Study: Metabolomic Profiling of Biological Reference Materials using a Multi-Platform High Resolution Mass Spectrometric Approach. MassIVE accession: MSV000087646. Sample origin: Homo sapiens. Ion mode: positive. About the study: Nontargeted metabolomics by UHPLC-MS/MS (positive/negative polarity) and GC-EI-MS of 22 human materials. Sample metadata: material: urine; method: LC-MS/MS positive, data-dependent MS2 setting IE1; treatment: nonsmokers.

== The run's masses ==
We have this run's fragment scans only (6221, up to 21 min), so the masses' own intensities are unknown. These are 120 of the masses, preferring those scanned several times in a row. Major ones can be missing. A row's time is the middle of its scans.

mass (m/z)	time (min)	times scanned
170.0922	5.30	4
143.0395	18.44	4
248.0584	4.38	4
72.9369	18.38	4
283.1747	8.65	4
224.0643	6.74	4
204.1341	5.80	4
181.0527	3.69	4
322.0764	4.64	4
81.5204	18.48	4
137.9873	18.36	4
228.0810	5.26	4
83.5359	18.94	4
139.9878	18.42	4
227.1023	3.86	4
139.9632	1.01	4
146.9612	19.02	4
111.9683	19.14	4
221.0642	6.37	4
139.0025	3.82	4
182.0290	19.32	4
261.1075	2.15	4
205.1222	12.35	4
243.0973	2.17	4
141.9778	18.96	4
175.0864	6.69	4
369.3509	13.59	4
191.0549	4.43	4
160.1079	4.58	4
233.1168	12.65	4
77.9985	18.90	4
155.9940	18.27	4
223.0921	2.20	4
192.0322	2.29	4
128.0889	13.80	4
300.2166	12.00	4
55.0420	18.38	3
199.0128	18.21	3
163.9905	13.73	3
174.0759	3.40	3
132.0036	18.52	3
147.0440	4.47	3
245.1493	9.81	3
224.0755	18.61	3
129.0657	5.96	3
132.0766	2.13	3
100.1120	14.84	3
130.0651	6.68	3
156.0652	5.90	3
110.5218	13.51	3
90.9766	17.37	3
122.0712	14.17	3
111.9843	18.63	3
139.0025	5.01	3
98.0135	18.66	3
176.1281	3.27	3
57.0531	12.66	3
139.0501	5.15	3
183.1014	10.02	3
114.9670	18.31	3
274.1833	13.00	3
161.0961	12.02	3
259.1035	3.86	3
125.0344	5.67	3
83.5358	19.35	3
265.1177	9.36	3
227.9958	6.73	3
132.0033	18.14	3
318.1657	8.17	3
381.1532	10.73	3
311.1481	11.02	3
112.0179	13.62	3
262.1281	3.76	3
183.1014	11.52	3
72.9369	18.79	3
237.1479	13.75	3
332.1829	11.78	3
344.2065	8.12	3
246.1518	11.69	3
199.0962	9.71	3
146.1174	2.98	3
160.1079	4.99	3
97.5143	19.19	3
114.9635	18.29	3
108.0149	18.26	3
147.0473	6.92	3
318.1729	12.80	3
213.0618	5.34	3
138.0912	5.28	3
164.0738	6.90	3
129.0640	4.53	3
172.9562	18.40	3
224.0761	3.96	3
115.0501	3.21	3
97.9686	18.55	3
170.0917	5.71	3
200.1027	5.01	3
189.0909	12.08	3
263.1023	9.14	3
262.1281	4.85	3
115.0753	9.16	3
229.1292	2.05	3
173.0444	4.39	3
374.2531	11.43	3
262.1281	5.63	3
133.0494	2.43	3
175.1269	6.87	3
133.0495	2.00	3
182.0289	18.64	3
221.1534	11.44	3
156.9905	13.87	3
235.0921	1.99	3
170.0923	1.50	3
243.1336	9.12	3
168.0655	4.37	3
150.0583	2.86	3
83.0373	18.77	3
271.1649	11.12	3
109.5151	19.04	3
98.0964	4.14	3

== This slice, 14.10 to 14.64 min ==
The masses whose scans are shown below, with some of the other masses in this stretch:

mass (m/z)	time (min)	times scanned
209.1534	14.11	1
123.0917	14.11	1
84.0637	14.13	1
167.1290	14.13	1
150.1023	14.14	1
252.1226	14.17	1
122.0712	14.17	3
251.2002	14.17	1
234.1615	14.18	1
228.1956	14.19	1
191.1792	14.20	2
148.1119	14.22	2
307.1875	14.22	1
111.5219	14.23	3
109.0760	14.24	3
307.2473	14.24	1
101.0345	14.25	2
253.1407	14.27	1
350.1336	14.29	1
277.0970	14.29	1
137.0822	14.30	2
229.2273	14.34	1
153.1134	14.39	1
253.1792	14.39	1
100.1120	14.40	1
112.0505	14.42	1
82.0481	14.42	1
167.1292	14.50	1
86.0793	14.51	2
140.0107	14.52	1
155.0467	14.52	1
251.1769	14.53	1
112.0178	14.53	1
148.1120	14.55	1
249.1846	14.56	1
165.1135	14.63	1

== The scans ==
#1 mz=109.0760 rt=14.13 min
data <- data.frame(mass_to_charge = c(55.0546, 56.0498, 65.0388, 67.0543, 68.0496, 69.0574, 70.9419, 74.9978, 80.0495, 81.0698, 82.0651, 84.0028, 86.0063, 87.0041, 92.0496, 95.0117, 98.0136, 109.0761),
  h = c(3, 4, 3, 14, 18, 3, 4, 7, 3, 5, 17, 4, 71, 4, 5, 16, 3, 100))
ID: C6H9N2+; most likely C6H8N2 as [M+H]+. No structure assigned.

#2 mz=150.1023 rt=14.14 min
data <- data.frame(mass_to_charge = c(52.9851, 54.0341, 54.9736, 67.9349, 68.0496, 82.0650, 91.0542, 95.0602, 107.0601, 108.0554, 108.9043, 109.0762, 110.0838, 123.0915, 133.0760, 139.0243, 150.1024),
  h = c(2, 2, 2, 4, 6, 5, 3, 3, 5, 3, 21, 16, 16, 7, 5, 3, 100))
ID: Ion formula C8H12N3+; adduct and structure open. (p = 0.98).
Peaks: 54.0341: C3H4N+ loss of C5H8N2; 68.0496: C4H6N+ loss of C4H6N2; 82.0650: C5H8N+ loss of C3H4N2; 91.0542: C7H7+ loss of CH5N3; 95.0602: C5H7N2+ loss of C3H5N; 107.0601: C6H7N2+ loss of C2H5N; 108.0554: C5H6N3+ loss of C3H6; 109.0762: C6H9N2+ loss of C2H3N; 123.0915: C7H11N2+ loss of HCN; 133.0760: C8H9N2+ loss of NH3; 150.1024: precursor

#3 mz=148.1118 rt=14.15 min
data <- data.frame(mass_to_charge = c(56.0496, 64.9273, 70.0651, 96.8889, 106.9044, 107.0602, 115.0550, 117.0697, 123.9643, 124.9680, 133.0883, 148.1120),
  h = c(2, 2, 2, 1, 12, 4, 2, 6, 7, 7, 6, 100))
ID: Ion formula C10H14N+; adduct and structure open.

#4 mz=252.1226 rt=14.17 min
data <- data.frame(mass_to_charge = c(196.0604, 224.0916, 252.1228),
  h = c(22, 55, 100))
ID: C13H18NO4+; most likely C13H17NO4 as [M+H]+. No structure assigned. (p = 0.88).
Structure candidates for C13H17NO4 [M+H]+, most likely first: CCOC(=O)c1cc(C(=O)OCC)c(C)nc1C, p=41%; other, p=59%
Peaks: 196.0604: C9H10NO4+ loss of C4H8; 224.0916: C11H14NO4+ loss of C2H4; 252.1228: precursor

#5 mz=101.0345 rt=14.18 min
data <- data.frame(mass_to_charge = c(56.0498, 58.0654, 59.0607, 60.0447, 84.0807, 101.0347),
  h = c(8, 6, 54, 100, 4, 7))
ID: Best ion formula, uncertain: C3H5N2O2+. Some main peaks are unassigned, so the spectrum may be mixed.

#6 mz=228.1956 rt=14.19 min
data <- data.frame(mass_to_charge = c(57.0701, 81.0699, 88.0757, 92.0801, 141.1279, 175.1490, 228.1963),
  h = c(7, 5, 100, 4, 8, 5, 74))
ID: C13H26NO2+; most likely C13H25NO2 as [M+H]+. No structure assigned. (p = 0.84).
Structure candidates for C13H25NO2 [M+H]+, most likely first: 4-Nonanoylmorpholine, CCCCCCCCC(=O)N1CCOCC1, p=39%; other, p=61%
Peaks: 57.0701: C4H9+; 81.0699: C6H9+; 88.0757: C4H10NO+; 141.1279: C9H17O+ loss of C4H9NO; 175.1490: C13H19+ loss of 2 H2O + NH3; 228.1963: precursor

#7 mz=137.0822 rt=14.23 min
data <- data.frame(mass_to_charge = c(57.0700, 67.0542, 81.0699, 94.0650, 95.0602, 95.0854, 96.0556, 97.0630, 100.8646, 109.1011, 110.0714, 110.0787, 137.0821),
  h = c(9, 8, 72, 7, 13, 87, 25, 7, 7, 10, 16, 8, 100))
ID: Ion formula C6H9N4+; adduct and structure open.

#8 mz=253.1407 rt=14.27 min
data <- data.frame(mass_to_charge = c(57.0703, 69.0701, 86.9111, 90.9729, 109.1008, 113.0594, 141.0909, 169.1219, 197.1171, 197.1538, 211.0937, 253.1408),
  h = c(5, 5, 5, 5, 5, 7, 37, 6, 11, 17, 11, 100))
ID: C12H22NaO4+; most likely C12H22O4 as [M+Na]+. No structure assigned. (p = 0.85).
Structure candidates for C12H22O4 [M+Na]+, most likely first: Diisopropyl adipate, CC(C)OC(=O)CCCCC(=O)OC(C)C, p=49%; other, p=51%
Peaks: 57.0703: C4H9+; 69.0701: C5H9+; 109.1008: C8H13+; 113.0594: C6H9O2+; 141.0909: C8H13O2+; 169.1219: C10H17O2+ loss of C2H5NaO2; 197.1171: C11H17O3+; 211.0937: C9H16NaO4+ loss of C3H6; 253.1408: precursor

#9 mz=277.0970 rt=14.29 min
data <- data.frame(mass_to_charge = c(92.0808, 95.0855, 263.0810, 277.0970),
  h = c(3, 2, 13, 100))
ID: C17H13N2O2+; most likely C17H12N2O2 as [M+H]+. No structure assigned. (p = 0.74).
Peaks: 263.0810: C16H11N2O2+ loss of CH2; 277.0970: precursor

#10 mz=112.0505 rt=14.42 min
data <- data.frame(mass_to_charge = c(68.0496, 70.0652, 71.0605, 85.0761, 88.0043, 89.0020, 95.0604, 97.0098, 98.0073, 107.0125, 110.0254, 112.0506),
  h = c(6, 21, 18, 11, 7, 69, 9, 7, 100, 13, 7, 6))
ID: Best ion formula, uncertain: C4H6N3O+. The call may need more than this one scan. Some main peaks are unassigned, so the spectrum may be mixed.

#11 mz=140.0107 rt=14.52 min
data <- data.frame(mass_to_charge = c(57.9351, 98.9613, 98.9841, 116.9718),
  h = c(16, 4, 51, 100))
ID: Best ion formula, uncertain: C2H7NO4P+. The call may need more than this one scan. Some main peaks are unassigned, so the spectrum may be mixed.

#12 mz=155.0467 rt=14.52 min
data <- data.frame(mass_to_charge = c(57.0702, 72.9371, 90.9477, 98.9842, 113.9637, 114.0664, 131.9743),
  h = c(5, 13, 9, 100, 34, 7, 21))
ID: [M+H]+ of C4H11O4P, probably Diethyl hydrogen phosphate, CCOP(=O)(O)OCC. (p = 0.88). Likely class: Organic phosphoric acids and derivatives.
Structure candidates for C4H11O4P [M+H]+, most likely first: Diethyl hydrogen phosphate, CCOP(=O)(O)OCC, p=88%; other, p=12%
Peaks: 57.0702: C4H9+ loss of H3PO4; 98.9842: H4O4P+ loss of C4H8

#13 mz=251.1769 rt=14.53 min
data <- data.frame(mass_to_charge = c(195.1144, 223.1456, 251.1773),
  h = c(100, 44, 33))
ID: C12H28O3P+; most likely C12H27O3P as [M+H]+. No structure assigned. (p = 0.94).
Structure candidates for C12H27O3P [M+H]+, most likely first: 1-diethoxyphosphoryloctane, CCCCCCCCP(=O)(OCC)OCC, p=48%; other, p=52%
Peaks: 195.1144: C8H20O3P+ loss of C4H8; 223.1456: C10H24O3P+ loss of C2H4; 251.1773: precursor

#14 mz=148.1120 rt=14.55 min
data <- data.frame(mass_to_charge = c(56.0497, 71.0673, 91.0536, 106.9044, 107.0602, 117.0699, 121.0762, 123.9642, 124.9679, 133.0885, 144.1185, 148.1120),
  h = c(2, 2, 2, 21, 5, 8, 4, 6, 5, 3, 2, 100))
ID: Ion formula C10H14N+; adduct and structure open.

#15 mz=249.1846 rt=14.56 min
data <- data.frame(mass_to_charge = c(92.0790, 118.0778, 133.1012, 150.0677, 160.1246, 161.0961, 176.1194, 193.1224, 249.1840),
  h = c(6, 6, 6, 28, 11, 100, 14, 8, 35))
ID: Ion formula C16H25O2+; adduct and structure open. (p = 0.96).
Peaks: 133.1012: C10H13+; 150.0677: C9H10O2+•; 160.1246: C12H16+•; 161.0961: C11H13O+ loss of C5H12O; 176.1194: C12H16O+•; 193.1224: C12H17O2+ loss of C4H8; 249.1840: precursor

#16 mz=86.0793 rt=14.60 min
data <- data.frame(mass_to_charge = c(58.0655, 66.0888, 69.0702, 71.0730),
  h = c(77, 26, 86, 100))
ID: Best ion formula, uncertain: C4H9N2+. The selected precursor is its M+1 isotope peak.

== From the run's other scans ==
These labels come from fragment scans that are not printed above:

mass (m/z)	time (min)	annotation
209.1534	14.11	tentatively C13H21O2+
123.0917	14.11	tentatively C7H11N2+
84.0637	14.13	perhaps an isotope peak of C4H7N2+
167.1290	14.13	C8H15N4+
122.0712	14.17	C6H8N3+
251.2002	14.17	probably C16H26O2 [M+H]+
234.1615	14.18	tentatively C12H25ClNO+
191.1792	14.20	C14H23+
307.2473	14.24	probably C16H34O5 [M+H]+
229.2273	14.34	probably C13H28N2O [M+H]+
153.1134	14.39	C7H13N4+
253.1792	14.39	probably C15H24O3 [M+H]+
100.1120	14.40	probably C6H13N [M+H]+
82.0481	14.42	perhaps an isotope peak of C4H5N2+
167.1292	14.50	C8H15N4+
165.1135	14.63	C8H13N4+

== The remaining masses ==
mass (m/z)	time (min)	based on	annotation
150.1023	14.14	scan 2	C8H12N3+
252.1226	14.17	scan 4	probably C13H17NO4 [M+H]+
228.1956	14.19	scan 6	probably C13H25NO2 [M+H]+
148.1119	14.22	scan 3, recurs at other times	probably C10H14N+ (perhaps background, or a peak's tail)
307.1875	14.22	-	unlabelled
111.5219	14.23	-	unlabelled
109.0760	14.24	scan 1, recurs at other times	probably C6H8N2 [M+H]+ (perhaps background, or a peak's tail)
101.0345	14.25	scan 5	tentatively C3H5N2O2+ (the spectrum may be mixed)
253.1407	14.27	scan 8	probably C12H22O4 [M+Na]+
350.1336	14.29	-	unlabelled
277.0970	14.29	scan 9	probably C17H12N2O2 [M+H]+
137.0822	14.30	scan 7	probably C6H9N4+
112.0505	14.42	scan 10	tentatively C4H6N3O+ (the spectrum may be mixed)
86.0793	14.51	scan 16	perhaps an isotope peak of C4H9N2+
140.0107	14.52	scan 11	tentatively C2H7NO4P+ (the spectrum may be mixed)
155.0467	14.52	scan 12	likely Diethyl hydrogen phosphate, C4H11O4P [M+H]+, usually a lab contaminant
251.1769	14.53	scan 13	probably C12H27O3P [M+H]+
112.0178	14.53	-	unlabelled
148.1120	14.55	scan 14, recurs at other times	probably C10H14N+ (perhaps background, or a peak's tail)
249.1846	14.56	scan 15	C16H25O2+